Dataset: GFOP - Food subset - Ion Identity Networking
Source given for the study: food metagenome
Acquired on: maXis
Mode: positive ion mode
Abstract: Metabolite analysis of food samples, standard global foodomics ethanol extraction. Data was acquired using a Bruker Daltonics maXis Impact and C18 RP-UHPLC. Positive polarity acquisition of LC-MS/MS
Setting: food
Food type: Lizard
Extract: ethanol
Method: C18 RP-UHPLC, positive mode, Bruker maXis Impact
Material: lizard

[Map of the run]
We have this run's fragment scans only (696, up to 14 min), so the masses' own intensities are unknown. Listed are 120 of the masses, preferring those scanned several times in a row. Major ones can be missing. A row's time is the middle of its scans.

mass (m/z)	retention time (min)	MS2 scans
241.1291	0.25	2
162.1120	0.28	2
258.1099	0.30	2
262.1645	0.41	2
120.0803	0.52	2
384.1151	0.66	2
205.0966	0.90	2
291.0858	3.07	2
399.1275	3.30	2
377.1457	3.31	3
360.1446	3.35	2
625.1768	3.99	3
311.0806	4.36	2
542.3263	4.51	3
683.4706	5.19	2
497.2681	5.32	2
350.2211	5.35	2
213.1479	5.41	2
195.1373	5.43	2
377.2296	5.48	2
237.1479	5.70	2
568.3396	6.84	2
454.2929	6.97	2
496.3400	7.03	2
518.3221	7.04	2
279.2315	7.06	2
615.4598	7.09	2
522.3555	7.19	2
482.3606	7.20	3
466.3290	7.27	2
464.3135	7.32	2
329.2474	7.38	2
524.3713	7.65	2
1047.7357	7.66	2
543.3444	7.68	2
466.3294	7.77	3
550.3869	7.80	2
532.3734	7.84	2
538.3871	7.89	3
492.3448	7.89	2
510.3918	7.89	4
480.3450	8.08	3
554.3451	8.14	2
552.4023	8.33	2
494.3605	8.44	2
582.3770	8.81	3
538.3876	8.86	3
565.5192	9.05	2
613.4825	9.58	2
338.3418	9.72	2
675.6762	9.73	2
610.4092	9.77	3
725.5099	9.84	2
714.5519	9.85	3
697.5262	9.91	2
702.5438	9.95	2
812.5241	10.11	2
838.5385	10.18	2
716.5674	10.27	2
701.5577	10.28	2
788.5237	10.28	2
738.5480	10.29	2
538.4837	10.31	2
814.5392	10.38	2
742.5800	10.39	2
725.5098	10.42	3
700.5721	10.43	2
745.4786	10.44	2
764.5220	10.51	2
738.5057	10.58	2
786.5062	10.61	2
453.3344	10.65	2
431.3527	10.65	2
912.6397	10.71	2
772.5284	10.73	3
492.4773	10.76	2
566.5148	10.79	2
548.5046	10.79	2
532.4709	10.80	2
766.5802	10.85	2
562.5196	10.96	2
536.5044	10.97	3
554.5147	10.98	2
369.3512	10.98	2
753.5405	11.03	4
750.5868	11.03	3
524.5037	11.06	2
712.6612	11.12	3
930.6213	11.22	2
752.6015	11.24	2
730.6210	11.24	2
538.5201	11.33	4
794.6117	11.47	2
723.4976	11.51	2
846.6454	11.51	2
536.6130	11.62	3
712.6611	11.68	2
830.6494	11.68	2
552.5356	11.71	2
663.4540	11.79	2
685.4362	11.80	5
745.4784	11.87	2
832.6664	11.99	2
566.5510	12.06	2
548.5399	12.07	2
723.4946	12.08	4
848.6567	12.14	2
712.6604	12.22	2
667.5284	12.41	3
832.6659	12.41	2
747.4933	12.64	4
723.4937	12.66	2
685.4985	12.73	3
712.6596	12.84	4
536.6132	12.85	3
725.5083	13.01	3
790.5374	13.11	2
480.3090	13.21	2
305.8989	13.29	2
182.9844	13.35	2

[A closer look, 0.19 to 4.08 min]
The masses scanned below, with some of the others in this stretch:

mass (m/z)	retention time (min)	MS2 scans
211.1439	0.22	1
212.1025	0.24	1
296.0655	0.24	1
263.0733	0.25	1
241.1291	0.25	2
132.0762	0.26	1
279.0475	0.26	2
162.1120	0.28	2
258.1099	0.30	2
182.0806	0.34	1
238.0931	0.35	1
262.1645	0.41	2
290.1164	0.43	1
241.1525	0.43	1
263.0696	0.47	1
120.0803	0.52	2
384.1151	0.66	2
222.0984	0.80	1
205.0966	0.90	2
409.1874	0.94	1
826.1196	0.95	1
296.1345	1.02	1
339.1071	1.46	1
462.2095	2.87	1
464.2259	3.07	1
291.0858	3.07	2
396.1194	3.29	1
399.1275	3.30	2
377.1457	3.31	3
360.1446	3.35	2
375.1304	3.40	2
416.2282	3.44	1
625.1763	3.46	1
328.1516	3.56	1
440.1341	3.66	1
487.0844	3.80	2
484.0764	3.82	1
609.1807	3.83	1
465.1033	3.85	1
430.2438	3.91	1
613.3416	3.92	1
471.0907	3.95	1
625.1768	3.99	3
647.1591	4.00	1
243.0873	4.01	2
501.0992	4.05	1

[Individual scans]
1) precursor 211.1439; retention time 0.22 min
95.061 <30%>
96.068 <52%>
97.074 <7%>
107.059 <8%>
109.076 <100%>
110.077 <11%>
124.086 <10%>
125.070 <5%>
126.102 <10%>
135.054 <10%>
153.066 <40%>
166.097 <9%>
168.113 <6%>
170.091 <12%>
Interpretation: Composition C11H19N2O2+; not identified further. (p = 0.98).
Annotated peaks:
95.061 = C5H7N2+
107.059 = C6H7N2+
109.076 = C6H9N2+
125.070 = C6H9N2O+
153.066 = C7H9N2O2+

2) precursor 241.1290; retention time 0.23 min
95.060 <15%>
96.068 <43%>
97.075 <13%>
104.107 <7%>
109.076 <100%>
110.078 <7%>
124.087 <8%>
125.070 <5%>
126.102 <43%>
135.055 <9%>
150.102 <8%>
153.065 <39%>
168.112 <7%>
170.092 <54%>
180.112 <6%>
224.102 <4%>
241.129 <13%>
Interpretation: Level 2: Anserine | C10H16N4O3 | [M+H]+ | Cn1cncc1CC(NC(=O)CCN)C(=O)O Stereochemistry is not determined.
Annotated peaks:
95.060 = C5H7N2+ (*Cc1cncn1C)
97.075 = C5H9N2+ (*Cc1cncn1C)
109.076 = C6H9N2+
124.087 = C6H10N3+
125.070 = C6H9N2O+
126.102 = C6H12N3+
135.055 = C7H7N2O+
150.102 = C8H12N3+
153.065 = C7H9N2O2+ (*C(Cc1cncn1C)C(=O)O)
168.112 = C8H14N3O+
170.092 = C7H12N3O2+ (*NC(Cc1cncn1C)C(=O)O)
180.112 = C9H14N3O+
224.102 = C10H14N3O3+
241.129 = precursor

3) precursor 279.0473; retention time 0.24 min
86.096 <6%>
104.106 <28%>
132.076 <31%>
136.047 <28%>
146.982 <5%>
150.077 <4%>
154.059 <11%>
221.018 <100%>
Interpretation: No annotation.

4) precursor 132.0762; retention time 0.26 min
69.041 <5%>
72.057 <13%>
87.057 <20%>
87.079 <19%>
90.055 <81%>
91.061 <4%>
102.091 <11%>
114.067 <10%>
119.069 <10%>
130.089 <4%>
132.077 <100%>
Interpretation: [M+H]+ of Creatine (C4H9N3O2); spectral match. CN(CC(=O)O)C(=N)N.
Annotated peaks:
90.055 = C3H8NO2+
114.067 = C4H8N3O+
132.077 = precursor

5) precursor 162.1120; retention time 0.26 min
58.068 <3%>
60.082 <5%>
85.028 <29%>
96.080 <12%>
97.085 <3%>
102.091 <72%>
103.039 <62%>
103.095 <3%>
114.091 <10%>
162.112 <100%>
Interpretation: Composition C7H16NO3+; not identified further. (p = 1.00).
Annotated peaks:
85.028 = C4H5O2+
96.080 = C6H10N+
102.091 = C5H12NO+
103.039 = C4H7O3+
114.091 = C6H12NO+
162.112 = precursor

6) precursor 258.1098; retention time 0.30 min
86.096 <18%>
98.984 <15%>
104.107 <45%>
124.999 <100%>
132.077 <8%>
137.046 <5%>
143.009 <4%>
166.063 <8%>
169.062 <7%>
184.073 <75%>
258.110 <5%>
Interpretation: Putatively Glycero-3-phosphocholine (C8H20NO6P, [M+H]+): C[N+](C)(C)CCOP(=O)([O-])OCC(O)CO Isomers are not excluded.
Annotated peaks:
86.096 = C5H12N+
98.984 = H4O4P+
104.107 = C5H14NO+ choline
124.999 = C2H6O4P+
166.063 = C5H13NO3P+ (*P(=O)([O-])OCC[N+](C)(C)C)
184.073 = C5H15NO4P+ phosphocholine head group
258.110 = precursor

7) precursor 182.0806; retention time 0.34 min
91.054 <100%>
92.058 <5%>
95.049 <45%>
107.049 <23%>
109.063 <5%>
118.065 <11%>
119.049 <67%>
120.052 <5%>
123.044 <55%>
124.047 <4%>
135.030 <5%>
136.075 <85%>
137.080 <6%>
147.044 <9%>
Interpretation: C9H11NO3, seen as [M+H]+. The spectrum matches Tyrosine, c1(CC(N)C(=O)O)ccc(O)cc1 (MSI level 2). Regioisomers cannot be ruled out by MS2.
Annotated peaks:
91.054 = C7H7+ benzyl/tropylium
95.049 = C6H7O+ (*c1ccc(O)cc1)
107.049 = C7H7O+ hydroxybenzyl
109.063 = C7H9O+ (*Cc1ccc(O)cc1)
118.065 = C8H8N+
119.049 = C8H7O+
123.044 = C7H7O2+
136.075 = C8H10NO+ tyrosine immonium
147.044 = C9H7O2+

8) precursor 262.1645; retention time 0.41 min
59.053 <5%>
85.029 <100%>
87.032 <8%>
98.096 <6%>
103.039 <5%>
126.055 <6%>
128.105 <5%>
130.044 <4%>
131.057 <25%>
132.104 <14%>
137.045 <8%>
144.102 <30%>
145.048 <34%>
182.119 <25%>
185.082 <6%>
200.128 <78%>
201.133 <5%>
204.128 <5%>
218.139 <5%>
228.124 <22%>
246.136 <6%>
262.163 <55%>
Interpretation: acylcarnitine; CAR 5:0;O; C12H23NO5; [M+H]+.
Annotated peaks:
85.029 = C4H5O2+
98.096 = C6H12N+
103.039 = C4H7O3+
126.055 = C6H8NO2+
137.045 = C4H9O5+
144.102 = C7H14NO2+
200.128 = C10H18NO3+
262.163 = precursor

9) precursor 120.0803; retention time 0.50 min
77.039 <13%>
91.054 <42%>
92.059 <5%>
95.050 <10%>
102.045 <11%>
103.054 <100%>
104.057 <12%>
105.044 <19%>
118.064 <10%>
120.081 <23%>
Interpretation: Composition C8H10N+; not identified further. (p = 1.00).
Annotated peaks:
77.039 = C6H5+
91.054 = C7H7+
103.054 = C8H7+
120.081 = precursor

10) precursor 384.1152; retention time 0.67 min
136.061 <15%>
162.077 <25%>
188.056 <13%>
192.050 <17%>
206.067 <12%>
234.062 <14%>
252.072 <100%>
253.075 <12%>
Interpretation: Level 2: S-N6-succinyladenosine | C14H17N5O8 | [M+H]+ | O=C(O)CC(Nc1ncnc2c1ncn2C1OC(CO)C(O)C1O)C(=O)O Regioisomers cannot be ruled out by MS2. Class: Purine nucleosides.
Annotated peaks:
136.061 = C5H6N5+ protonated adenine
162.077 = C7H8N5+
188.056 = C8H6N5O+
206.067 = C8H8N5O2+
234.062 = C9H8N5O3+
252.072 = C9H10N5O4+ (*n1cnc2c(NC(CC(=O)O)C(=O)O)ncnc21)

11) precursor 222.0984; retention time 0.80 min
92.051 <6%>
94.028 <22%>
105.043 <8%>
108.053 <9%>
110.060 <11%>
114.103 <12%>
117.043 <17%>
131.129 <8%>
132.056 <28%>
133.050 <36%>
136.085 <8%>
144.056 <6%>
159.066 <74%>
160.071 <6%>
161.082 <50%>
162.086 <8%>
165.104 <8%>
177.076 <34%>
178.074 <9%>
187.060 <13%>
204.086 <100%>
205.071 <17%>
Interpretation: Likely formula C9H11N5O2 ([M+H]+, ion C9H12N5O2+). (p = 0.97).
Annotated peaks:
94.028 = C5H4NO+
110.060 = C6H8NO+
132.056 = C7H6N3+
133.050 = C6H5N4+
144.056 = C8H6N3+
159.066 = C8H7N4+
161.082 = C8H9N4+
177.076 = C8H9N4O+
187.060 = C9H7N4O+
204.086 = C9H10N5O+
205.071 = C9H9N4O2+

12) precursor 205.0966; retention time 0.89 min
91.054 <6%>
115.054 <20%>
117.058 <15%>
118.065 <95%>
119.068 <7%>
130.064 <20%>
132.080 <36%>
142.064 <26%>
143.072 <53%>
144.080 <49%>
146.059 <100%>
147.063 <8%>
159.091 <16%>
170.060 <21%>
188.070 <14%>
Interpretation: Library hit: Tryptophan; C11H12N2O2; [M+H]+; NC(Cc1c[nH]c2ccccc12)C(=O)O.
Annotated peaks:
91.054 = C7H7+
115.054 = C9H7+
118.065 = C8H8N+ (*c1c[nH]c2ccccc12)
130.064 = C9H8N+ indolylmethyl (quinolinium)
132.080 = C9H10N+ (*Cc1c[nH]c2ccccc12)
142.064 = C10H8N+
143.072 = C10H9N+•
144.080 = C10H10N+
146.059 = C9H8NO+
159.091 = C10H11N2+ tryptophan immonium
170.060 = C11H8NO+
188.070 = C11H10NO2+

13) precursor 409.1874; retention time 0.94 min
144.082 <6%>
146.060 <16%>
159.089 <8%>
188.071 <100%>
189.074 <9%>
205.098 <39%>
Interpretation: Appears at about the same time as scan 12, and together they fit one molecule, C11H12N2O2, as [M+H]+ there and [2M+H]+ here. So this ion is probably C22H25N4O4+.
Annotated peaks:
146.060 = C9H8NO+
188.071 = C11H10NO2+

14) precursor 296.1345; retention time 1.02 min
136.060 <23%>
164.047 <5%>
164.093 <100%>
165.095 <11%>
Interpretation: Likely formula C12H17N5O4 ([M+H]+, ion C12H18N5O4+). (p = 0.94). Likely class: Purine nucleosides.
Possible structures for C12H17N5O4 [M+H]+ (probability):
n6-ethyladenosine, CCNc1ncnc2c1ncn2C1OC(CO)C(O)C1O, p=0.38
none of these, p=0.62
Annotated peaks:
136.060 = C4H10NO4+
164.093 = C7H10N5+

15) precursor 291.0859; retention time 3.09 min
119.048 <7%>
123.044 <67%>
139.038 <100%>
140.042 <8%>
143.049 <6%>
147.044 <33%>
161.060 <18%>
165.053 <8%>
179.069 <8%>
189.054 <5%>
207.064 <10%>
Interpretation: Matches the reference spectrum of epicatechin. Formula C15H14O6, ion [M+H]+, structure Oc1cc(O)c2c(c1)OC(c1ccc(O)c(O)c1)C(O)C2. Alternative with the same formula: 3`,4,4`,5,7-Pentahydroxyflavan (Oc1cc(O)c2c(c1)OC(c1ccc(O)c(O)c1)CC2O).
Annotated peaks:
119.048 = C8H7O+
123.044 = C7H7O2+
139.038 = C7H7O3+
143.049 = C10H7O+
147.044 = C9H7O2+
161.060 = C10H9O2+
165.053 = C9H9O3+
179.069 = C10H11O3+
189.054 = C11H9O3+

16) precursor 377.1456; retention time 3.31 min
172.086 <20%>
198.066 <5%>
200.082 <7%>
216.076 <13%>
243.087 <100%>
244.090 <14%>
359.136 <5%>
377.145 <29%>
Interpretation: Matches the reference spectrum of Riboflavin. Formula C17H20N4O6, ion [M+H]+, structure Cc1cc2nc3c(O)nc(=O)nc-3n(CC(O)C(O)C(O)CO)c2cc1C. Compound class: Organoheterocyclic compounds > Pteridines and derivatives.
Annotated peaks:
172.086 = C10H10N3+
198.066 = C11H8N3O+
200.082 = C11H10N3O+
243.087 = C12H11N4O2+ (*n1c2nc(=O)nc(O)c-2nc2cc(C)c(C)cc21)
377.145 = precursor

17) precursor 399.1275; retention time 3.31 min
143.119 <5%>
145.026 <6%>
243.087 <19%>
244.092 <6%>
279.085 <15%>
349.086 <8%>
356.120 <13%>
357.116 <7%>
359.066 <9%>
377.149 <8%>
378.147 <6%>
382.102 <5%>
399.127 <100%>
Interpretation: Appears at about the same time as scan 16, and together they fit one molecule, C17H20N4O6, as [M+H]+ there and [M+Na]+ here. Tentatively Riboflavin, Cc1cc2nc3c(=O)[nH]c(=O)nc-3n(CC(O)C(O)C(O)CO)c2cc1C (C17H20N4O6, [M+Na]+). (p = 0.53). Likely class: Pteridines and derivatives.
Possible structures for C17H20N4O6 [M+Na]+ (probability):
Riboflavin, Cc1cc2nc3c(=O)[nH]c(=O)nc-3n(CC(O)C(O)C(O)CO)c2cc1C, p=0.53
Cc1cc2nc(-c3nnco3)c(=O)n(CC(O)C(O)C(O)CO)c2cc1C, p=0.11
Cc1cc(CC(O)C(O)C(O)CO)c2nc3[nH]c(=O)[nH]c(=O)c3nc2c1C, p=0.09
Cc1cc2nc3c(=O)[nH]c(=O)[nH]c3nc2cc1CCC(O)C(O)C(O)CO, p=0.05
Cc1ccc2c(nc3c(=O)[nH]c(=O)nc-3n2CC(O)C(O)C(O)CO)c1C, p=0.03
none of these, p=0.19
Annotated peaks:
145.026 = C7H6NaO2+
356.120 = C16H19N3NaO5+
357.116 = C15H18N4NaO5+
399.127 = precursor

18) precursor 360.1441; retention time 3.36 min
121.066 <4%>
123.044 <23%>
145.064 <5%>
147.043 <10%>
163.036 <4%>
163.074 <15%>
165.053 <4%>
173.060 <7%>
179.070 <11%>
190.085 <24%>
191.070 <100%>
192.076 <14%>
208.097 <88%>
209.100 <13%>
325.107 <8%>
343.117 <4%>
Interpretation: Likely formula C19H21NO6 ([M+H]+, ion C19H22NO6+). (p = 0.97). Likely class: Flavonoids.
Possible structures for C19H21NO6 [M+H]+ (probability):
Oc1ccc(C2Oc3cc(O)c(C4CCCN4)c(O)c3CC2O)cc1O (in silico), p=0.12
Oc1ccc(C2Oc3c(c(O)cc(O)c3C3CCCN3)CC2O)cc1O (in silico), p=0.03
none of these, p=0.85
Annotated peaks:
123.044 = C7H7O2+
145.064 = C10H9O+
147.043 = C9H7O2+
163.074 = C10H11O2+
173.060 = C11H9O2+
179.070 = C10H11O3+
190.085 = C11H12NO2+
191.070 = C11H11O3+
208.097 = C11H14NO3+
325.107 = C19H17O5+
343.117 = C19H19O6+

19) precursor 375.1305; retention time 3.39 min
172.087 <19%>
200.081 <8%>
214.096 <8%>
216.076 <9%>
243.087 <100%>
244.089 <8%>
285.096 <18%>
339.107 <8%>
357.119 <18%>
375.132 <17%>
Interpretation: Likely formula C17H18N4O6 ([M+H]+, ion C17H19N4O6+). (p = 0.97). Likely class: Pteridines and derivatives.
Possible structures for C17H18N4O6 [M+H]+ (probability):
Cc1cc2nc3c(=O)[nH]c(=O)nc-3n(CC(O)C(O)C(=O)CO)c2cc1C, p=0.27
Cc1cc2nc3c(=O)[nH]c(=O)nc-3n(CC3OC(O)C(O)C3O)c2cc1C, p=0.06
none of these, p=0.67
Annotated peaks:
172.087 = C10H10N3+
200.081 = C11H10N3O+
216.076 = C11H10N3O2+
243.087 = C12H11N4O2+
285.096 = C11H15N3O6+•
339.107 = C17H15N4O4+
357.119 = C17H17N4O5+
375.132 = precursor

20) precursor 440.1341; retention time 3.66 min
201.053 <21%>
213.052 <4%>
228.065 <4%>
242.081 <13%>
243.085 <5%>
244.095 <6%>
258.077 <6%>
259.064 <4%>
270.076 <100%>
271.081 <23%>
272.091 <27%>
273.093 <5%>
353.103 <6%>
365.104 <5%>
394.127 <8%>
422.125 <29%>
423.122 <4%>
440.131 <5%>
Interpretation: Composition C23H22NO8+; not identified further. (p = 0.96).
Annotated peaks:
201.053 = C12H9O3+
228.065 = C13H10NO3+
242.081 = C14H12NO3+
244.095 = C14H14NO3+
270.076 = C15H12NO4+
272.091 = C15H14NO4+
394.127 = C22H20NO6+
440.131 = precursor

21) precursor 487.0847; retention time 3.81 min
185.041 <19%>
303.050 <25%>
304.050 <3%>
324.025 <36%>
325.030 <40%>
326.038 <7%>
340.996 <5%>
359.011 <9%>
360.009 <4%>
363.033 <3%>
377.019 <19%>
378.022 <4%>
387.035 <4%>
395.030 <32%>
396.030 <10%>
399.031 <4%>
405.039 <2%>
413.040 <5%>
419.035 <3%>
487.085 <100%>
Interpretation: Hyperoside, O=c1c(OC2OC(CO)C(O)C(O)C2O)c(-c2ccc(O)c(O)c2)oc2cc(O)cc(O)c12 or a close isomer (C21H20O12, [M+Na]+). (p = 0.94).
Possible structures for C21H20O12 [M+Na]+ (probability):
Hyperoside, O=c1c(OC2OC(CO)C(O)C(O)C2O)c(-c2ccc(O)c(O)c2)oc2cc(O)cc(O)c12, p=0.41
Spiraeoside, O=c1c(O)c(-c2ccc(OC3OC(CO)C(O)C(O)C3O)c(O)c2)oc2cc(O)cc(O)c12, p=0.04
none of these, p=0.55
Annotated peaks:
185.041 = C6H10NaO5+
303.050 = C15H11O7+
325.030 = C15H10NaO7+
326.038 = C15H11NaO7+•
363.033 = C16H11O10+
387.035 = C18H11O10+
399.031 = C17H12NaO10+
487.085 = precursor

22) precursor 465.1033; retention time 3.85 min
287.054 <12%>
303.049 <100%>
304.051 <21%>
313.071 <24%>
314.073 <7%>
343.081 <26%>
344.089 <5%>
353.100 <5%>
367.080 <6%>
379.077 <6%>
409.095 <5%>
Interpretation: Comes out with scan 21, and together they fit one molecule, C21H20O12, as [M+Na]+ there and [M+H]+ here. The ion is then C21H21O12+.
Annotated peaks:
287.054 = C15H11O6+
303.049 = C15H11O7+
313.071 = C17H13O6+
343.081 = C18H15O7+
353.100 = C20H17O6+
367.080 = C20H15O7+

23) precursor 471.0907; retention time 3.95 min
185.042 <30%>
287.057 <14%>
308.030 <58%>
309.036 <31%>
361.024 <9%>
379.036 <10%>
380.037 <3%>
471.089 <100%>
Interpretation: Tentatively Kaempferol-3-O-glucoside, O=c1c(OC2OC(CO)C(O)C(O)C2O)c(-c2ccc(O)cc2)oc2cc(O)cc(O)c12 or a related isomer (C21H20O11, [M+Na]+). (p = 0.58). Likely class: Flavonoids.
Annotated peaks:
185.042 = C6H10NaO5+
308.030 = C15H9NaO6+•
309.036 = C15H10NaO6+
471.089 = precursor

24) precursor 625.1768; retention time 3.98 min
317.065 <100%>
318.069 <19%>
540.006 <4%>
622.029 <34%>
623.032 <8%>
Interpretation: Composition C28H33O16+; not identified further. (p = 0.95). Likely class: Flavonoids. A better scan would help confirm this.
Annotated peaks:
317.065 = C16H13O7+

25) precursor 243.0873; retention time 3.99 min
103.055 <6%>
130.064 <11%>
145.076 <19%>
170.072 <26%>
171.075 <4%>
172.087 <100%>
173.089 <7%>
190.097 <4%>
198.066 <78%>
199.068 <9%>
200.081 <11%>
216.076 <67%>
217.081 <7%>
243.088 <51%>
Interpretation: lumichrome, C12H10N4O2, [M+H]+, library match (level 2). SMILES Cc1cc2nc3[nH]c(=O)[nH]c(=O)c3nc2cc1C.
Annotated peaks:
130.064 = C9H8N+
145.076 = C9H9N2+
172.087 = C10H10N3+
198.066 = C11H8N3O+
200.081 = C11H10N3O+
216.076 = C11H10N3O2+
243.088 = precursor

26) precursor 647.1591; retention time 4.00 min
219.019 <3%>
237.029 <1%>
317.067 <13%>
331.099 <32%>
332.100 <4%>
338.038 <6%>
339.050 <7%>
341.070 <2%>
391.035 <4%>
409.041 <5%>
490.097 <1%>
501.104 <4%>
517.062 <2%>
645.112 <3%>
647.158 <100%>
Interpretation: Likely formula C28H32O16 ([M+Na]+, ion C28H32NaO16+). (p = 0.98). Likely class: Flavonoids.
Possible structures for C28H32O16 [M+Na]+ (probability):
Isorhamnetin 3-O-neohesperidoside, COc1cc(-c2oc3cc(O)cc(O)c3c(=O)c2OC2OC(CO)C(O)C(O)C2OC2OC(C)C(O)C(O)C2O)ccc1O, p=0.06
7-O-Methylrutin, COc1cc(O)c2c(=O)c(OC3OC(COC4OC(C)C(O)C(O)C4O)C(O)C(O)C3O)c(-c3ccc(O)c(O)c3)oc2c1, p=0.04
none of these, p=0.90
Annotated peaks:
331.099 = C12H20NaO9+
338.038 = C16H11NaO7+•
341.070 = C11H17O12+
391.035 = C10H15O16+
409.041 = C17H13O12+
647.158 = precursor

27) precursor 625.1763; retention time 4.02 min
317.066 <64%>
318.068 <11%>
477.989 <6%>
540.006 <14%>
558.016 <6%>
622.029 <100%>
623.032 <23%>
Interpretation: Appears at about the same time as scan 26, and together they fit one molecule, C28H32O16, as [M+Na]+ there and [M+H]+ here. That would make the ion C28H33O16+.

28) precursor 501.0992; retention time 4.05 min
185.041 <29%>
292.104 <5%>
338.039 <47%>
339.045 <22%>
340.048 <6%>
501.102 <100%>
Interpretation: Tentatively Isorhamnetin-3-O-glucoside, COc1cc(-c2oc3cc(O)cc(O)c3c(=O)c2OC2OC(CO)C(O)C(O)C2O)ccc1O or a related isomer (C22H22O12, [M+Na]+). (p = 0.64). Likely class: Flavonoids.
Annotated peaks:
185.041 = C6H10NaO5+
338.039 = C16H11NaO7+•
339.045 = C16H12NaO7+
501.102 = precursor

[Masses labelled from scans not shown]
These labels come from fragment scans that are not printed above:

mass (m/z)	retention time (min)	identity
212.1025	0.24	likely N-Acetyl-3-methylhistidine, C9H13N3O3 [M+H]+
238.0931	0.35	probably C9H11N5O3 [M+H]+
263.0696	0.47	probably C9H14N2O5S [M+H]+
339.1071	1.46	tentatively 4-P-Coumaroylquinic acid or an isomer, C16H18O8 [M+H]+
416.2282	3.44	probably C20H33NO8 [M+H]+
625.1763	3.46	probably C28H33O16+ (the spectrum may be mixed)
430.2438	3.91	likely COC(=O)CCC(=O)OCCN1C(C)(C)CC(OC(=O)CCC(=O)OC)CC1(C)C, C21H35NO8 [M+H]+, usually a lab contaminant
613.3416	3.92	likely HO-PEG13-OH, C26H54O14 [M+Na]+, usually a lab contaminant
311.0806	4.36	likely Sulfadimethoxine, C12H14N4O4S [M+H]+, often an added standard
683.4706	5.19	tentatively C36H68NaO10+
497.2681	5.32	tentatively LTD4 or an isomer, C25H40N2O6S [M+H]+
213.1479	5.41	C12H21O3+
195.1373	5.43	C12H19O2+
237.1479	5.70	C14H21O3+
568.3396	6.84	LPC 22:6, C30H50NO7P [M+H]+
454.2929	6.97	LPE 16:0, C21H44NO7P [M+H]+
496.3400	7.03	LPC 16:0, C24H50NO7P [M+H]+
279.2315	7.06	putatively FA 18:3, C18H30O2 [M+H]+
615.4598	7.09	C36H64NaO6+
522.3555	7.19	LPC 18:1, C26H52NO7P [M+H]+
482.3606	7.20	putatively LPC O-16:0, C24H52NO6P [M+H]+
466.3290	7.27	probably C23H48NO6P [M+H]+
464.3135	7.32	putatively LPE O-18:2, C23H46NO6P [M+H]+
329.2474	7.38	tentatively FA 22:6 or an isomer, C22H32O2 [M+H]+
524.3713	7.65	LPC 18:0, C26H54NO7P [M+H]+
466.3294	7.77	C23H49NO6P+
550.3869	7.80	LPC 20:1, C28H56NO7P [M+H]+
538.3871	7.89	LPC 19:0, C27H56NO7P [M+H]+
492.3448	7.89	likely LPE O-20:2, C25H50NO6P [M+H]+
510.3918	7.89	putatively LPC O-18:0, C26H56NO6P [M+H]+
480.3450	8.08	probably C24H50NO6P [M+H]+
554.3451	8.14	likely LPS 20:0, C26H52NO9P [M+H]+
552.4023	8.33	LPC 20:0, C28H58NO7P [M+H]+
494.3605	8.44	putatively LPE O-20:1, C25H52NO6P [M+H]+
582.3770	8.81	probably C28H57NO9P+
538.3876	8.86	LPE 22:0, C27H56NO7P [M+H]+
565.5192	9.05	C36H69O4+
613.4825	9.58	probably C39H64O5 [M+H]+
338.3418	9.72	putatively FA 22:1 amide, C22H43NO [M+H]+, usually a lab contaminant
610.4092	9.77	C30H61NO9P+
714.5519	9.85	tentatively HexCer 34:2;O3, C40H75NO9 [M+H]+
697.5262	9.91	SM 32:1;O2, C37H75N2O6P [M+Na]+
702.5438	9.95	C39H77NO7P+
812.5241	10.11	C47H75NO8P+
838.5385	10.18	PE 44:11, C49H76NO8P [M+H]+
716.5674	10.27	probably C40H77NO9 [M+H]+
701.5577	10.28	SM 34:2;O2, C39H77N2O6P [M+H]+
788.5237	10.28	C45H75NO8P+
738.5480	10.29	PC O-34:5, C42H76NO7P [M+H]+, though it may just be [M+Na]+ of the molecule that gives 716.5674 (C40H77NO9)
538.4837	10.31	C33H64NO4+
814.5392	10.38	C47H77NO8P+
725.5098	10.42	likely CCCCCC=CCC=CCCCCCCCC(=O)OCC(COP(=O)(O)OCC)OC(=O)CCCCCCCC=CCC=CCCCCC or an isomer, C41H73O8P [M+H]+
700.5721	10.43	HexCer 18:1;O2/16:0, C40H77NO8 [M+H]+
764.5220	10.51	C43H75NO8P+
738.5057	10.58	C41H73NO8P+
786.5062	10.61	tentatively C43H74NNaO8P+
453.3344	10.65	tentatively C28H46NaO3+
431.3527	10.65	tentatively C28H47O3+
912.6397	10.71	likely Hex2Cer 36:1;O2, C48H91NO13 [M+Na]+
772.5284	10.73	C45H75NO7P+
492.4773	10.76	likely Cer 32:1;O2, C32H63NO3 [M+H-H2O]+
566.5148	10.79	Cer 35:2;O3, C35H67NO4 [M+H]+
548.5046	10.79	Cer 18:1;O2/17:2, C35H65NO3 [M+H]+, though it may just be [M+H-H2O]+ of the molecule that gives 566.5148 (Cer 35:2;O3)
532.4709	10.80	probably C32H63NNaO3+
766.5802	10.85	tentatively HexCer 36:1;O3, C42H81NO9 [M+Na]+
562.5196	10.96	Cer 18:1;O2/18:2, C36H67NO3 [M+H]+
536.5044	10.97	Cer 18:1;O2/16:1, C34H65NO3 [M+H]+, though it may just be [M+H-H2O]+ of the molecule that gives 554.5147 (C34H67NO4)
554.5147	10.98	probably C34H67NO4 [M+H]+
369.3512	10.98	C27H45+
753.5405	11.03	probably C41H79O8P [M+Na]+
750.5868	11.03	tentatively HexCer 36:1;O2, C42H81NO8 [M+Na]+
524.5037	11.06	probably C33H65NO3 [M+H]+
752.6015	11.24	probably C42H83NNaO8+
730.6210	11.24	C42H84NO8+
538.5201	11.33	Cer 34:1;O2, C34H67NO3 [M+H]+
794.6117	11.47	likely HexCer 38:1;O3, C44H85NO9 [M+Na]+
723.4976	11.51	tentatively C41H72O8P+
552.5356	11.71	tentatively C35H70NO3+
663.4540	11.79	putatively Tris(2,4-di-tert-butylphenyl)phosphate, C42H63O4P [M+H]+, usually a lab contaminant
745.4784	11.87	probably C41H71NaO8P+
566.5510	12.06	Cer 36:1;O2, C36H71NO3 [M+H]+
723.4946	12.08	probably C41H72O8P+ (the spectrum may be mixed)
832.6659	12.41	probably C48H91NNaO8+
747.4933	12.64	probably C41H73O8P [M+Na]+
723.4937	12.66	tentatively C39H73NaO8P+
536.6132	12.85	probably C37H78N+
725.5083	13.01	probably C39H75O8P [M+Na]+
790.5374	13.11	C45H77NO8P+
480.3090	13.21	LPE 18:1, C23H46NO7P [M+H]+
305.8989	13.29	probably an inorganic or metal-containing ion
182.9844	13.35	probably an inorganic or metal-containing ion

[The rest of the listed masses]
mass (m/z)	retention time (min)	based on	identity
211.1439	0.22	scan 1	C11H19N2O2+
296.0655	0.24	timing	probably [M+K]+ of the molecule that gives 258.1099 (putatively Glycero-3-phosphocholine)
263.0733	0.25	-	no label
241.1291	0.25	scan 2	putatively Anserine, C10H16N4O3 [M+H]+
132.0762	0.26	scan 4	putatively Creatine, C4H9N3O2 [M+H]+
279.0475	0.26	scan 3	no label
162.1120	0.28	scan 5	C7H16NO3+
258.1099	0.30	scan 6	putatively Glycero-3-phosphocholine, C8H20NO6P [M+H]+
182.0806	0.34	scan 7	putatively Tyrosine, C9H11NO3 [M+H]+
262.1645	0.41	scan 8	CAR 5:0;O, C12H23NO5 [M+H]+
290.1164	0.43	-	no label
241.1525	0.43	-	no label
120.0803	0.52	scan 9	C8H10N+
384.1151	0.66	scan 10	putatively S-N6-succinyladenosine, C14H17N5O8 [M+H]+
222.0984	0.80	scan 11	probably C9H11N5O2 [M+H]+
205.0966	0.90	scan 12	putatively Tryptophan, C11H12N2O2 [M+H]+
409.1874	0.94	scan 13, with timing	probably [2M+H]+ of the molecule that gives 205.0966 (putatively Tryptophan)
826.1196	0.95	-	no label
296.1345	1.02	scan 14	probably C12H17N5O4 [M+H]+
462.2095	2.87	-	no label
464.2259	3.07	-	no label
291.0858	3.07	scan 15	putatively epicatechin or an isomer, C15H14O6 [M+H]+
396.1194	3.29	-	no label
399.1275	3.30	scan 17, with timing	probably [M+Na]+ of the molecule that gives 377.1457 (putatively Riboflavin)
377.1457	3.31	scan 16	putatively Riboflavin, C17H20N4O6 [M+H]+
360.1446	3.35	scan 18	probably C19H21NO6 [M+H]+
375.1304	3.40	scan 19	probably C17H18N4O6 [M+H]+
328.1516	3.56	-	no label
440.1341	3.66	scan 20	C23H22NO8+
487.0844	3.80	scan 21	Hyperoside or an isomer, C21H20O12 [M+Na]+
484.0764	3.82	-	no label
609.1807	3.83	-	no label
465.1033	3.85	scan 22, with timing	probably [M+H]+ of the molecule that gives 487.0844 (Hyperoside or an isomer)
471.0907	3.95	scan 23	tentatively Kaempferol-3-O-glucoside or an isomer, C21H20O11 [M+Na]+
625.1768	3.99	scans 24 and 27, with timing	probably [M+H]+ of the molecule that gives 647.1591 (C28H32O16)
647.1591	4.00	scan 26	probably C28H32O16 [M+Na]+
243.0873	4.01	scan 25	putatively lumichrome, C12H10N4O2 [M+H]+
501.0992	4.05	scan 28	tentatively Isorhamnetin-3-O-glucoside or an isomer, C22H22O12 [M+Na]+
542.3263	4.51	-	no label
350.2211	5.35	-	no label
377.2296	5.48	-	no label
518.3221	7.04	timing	probably [M+Na]+ of the molecule that gives 496.3400 (LPC 16:0)
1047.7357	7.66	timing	probably [2M+H]+ of the molecule that gives 524.3713 (LPC 18:0)
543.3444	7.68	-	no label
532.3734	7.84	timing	probably [M+Na]+ of the molecule that gives 510.3918 (putatively LPC O-18:0)
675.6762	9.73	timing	probably [2M+H]+ of the molecule that gives 338.3418 (putatively FA 22:1 amide), usually a lab contaminant
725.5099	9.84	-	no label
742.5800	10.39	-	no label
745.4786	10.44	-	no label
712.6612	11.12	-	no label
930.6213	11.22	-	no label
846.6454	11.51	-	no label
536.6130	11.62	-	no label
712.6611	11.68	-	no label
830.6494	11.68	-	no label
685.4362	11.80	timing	probably [M+Na]+ of the molecule that gives 663.4540 (putatively Tris(2,4-di-tert-butylphenyl)phosphate), usually a lab contaminant
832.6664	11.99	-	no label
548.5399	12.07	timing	probably [M+H-H2O]+ of the molecule that gives 566.5510 (Cer 36:1;O2)
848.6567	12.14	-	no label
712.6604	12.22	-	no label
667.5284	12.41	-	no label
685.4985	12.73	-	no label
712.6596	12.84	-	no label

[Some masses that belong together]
- At 0.30 min, 2 masses probably come from one molecule, putatively Glycero-3-phosphocholine (C8H20NO6P): 258.1099 [M+H]+ and 296.0655 [M+K]+.
- At 0.90 min, 2 masses probably come from one molecule, putatively Tryptophan (C11H12N2O2): 205.0966 [M+H]+ and 409.1874 [2M+H]+.
- At 3.31 min, 2 masses probably come from one molecule, putatively Riboflavin (C17H20N4O6): 377.1457 [M+H]+ and 399.1275 [M+Na]+.
- At 3.80 min, 2 masses probably come from one molecule, Hyperoside or an isomer (C21H20O12): 487.0844 [M+Na]+ and 465.1033 [M+H]+.
- At 4.00 min, 2 masses probably come from one molecule, C28H32O16: 647.1591 [M+Na]+ and 625.1768 [M+H]+.
- At 7.03 min, 2 masses probably come from one molecule, LPC 16:0 (C24H50NO7P): 496.3400 [M+H]+ and 518.3221 [M+Na]+.
- At 7.65 min, 2 masses probably come from one molecule, LPC 18:0 (C26H54NO7P): 524.3713 [M+H]+ and 1047.7357 [2M+H]+.
- At 7.89 min, 2 masses probably come from one molecule, putatively LPC O-18:0 (C26H56NO6P): 510.3918 [M+H]+ and 532.3734 [M+Na]+.
- At 9.72 min, 2 masses probably come from one molecule, putatively FA 22:1 amide (C22H43NO), usually a lab contaminant: 338.3418 [M+H]+ and 675.6762 [2M+H]+.
- At 11.79 min, 2 masses probably come from one molecule, putatively Tris(2,4-di-tert-butylphenyl)phosphate (C42H63O4P), usually a lab contaminant: 663.4540 [M+H]+ and 685.4362 [M+Na]+.
- At 12.06 min, 2 masses probably come from one molecule, Cer 36:1;O2 (C36H71NO3): 566.5510 [M+H]+ and 548.5399 [M+H-H2O]+.